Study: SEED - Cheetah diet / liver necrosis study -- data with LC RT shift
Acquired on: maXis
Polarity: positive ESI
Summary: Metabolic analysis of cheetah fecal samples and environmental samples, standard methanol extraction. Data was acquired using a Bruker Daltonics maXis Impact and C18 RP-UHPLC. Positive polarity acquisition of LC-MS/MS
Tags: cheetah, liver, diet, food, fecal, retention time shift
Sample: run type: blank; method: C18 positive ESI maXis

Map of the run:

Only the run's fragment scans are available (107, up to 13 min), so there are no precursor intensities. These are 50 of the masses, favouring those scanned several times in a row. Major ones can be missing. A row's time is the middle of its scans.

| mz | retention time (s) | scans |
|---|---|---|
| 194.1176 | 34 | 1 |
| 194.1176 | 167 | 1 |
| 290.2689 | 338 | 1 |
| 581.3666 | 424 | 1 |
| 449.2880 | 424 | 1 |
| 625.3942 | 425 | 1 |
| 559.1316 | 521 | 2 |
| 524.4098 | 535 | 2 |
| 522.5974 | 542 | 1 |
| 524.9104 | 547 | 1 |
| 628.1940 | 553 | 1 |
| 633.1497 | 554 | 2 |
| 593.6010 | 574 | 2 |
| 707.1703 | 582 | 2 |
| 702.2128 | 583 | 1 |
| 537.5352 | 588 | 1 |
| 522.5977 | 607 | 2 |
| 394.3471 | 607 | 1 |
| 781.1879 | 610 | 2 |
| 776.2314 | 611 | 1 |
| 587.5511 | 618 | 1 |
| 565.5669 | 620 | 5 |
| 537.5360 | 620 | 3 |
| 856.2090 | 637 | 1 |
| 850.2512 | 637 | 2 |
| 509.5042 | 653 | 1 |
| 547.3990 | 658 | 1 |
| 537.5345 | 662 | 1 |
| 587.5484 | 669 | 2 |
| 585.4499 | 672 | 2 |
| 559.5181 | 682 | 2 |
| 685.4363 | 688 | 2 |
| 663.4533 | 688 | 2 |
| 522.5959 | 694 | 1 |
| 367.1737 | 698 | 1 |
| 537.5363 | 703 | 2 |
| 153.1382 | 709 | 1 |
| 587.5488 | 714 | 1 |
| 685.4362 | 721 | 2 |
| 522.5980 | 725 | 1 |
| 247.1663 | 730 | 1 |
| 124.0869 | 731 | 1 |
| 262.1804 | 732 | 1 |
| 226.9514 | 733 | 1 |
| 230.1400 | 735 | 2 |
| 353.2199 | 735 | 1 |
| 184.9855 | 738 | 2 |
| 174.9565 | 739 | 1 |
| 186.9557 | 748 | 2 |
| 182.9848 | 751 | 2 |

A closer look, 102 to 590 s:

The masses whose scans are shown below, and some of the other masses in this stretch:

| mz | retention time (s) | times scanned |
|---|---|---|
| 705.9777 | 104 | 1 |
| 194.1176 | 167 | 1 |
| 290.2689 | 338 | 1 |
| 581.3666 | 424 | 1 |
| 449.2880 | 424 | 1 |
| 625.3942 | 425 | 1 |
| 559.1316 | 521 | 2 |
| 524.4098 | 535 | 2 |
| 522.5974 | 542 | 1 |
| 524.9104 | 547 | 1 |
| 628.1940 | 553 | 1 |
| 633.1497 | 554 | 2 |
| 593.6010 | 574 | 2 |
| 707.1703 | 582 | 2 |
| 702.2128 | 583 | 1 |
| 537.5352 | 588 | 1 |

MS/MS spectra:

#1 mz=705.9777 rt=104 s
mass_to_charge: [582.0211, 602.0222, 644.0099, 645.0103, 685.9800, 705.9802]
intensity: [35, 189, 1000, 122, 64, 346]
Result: No confident formula. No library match.

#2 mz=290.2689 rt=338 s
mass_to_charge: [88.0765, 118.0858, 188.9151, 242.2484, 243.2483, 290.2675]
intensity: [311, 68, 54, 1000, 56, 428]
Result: Best ion formula, uncertain: C16H36NO3+.
Peaks:
  88.0765 C4H10NO+
  118.0858 C5H12NO2+ (loss of C11H24O)
  242.2484 C15H32NO+ (loss of CH4O2)
  290.2675 C16H36NO3+ precursor
Ranked candidates for C16H36NO3 [M]+:
  dodecyl-hydroxy-bis(2-hydroxyethyl)azanium, CCCCCCCCCCCC[N+](O)(CCO)CCO: 43%
  other: 57%

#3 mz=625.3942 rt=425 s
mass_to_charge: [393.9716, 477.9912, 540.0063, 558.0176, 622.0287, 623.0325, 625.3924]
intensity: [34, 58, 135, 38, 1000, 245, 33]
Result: Best ion formula, uncertain: C34H57O10+. The call may need more than this one scan. Much of the strong signal is not assigned to this ion.

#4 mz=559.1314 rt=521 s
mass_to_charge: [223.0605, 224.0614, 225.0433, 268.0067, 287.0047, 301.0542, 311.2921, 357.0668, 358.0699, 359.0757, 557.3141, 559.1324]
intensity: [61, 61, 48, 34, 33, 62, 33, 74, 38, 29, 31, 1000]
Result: Likely siloxane background ion. This scan alone may not settle the call.

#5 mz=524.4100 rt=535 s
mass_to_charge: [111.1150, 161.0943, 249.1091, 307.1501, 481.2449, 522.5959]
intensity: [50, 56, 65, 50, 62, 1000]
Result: Best ion formula, uncertain: C27H59NO6P+. This scan alone may not settle the call. Much of the strong signal is not assigned to this ion.

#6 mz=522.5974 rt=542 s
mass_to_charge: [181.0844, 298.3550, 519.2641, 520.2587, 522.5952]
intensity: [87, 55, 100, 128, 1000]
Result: Composition C36H76N+; not identified further.

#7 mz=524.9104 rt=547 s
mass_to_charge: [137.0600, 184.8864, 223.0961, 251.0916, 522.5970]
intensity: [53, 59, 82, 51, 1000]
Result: Likely inorganic or metal-containing ion.

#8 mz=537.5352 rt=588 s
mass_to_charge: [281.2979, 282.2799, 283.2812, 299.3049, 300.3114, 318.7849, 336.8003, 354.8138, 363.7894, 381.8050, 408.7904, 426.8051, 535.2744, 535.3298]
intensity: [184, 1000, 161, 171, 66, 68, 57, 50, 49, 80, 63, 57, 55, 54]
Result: [M+H]+ of C34H68N2O2; a weak lead is N-[2-(hexadecanoylamino)ethyl]hexadecanamide, CCCCCCCCCCCCCCCC(=O)NCCNC(=O)CCCCCCCCCCCCCCC or something close to it. Class: Fatty Acyls.
Peaks:
  282.2799 C18H36NO+
  299.3049 C18H39N2O+

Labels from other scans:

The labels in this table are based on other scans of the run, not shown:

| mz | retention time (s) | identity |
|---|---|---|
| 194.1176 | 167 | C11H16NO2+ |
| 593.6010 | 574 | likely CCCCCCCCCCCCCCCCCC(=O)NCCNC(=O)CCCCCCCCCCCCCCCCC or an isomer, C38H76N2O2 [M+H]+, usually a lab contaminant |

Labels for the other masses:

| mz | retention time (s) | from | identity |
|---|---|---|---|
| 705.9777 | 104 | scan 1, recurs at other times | no label (perhaps background, or a peak's tail) |
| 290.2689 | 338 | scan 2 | tentatively C16H36NO3+ |
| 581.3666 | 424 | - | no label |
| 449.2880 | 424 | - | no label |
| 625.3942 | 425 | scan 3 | tentatively C34H57O10+ (the spectrum may be mixed) |
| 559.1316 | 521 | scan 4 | probably a siloxane background ion |
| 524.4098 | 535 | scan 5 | tentatively C27H59NO6P+ (the spectrum may be mixed) |
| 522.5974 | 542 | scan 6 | probably C36H76N+ |
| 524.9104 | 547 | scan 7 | probably an inorganic or metal-containing ion |
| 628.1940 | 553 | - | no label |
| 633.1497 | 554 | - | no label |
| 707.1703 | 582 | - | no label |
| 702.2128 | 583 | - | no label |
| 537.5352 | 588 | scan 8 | tentatively N-[2-(hexadecanoylamino)ethyl]hexadecanamide or an isomer, C34H68N2O2 [M+H]+, usually a lab contaminant |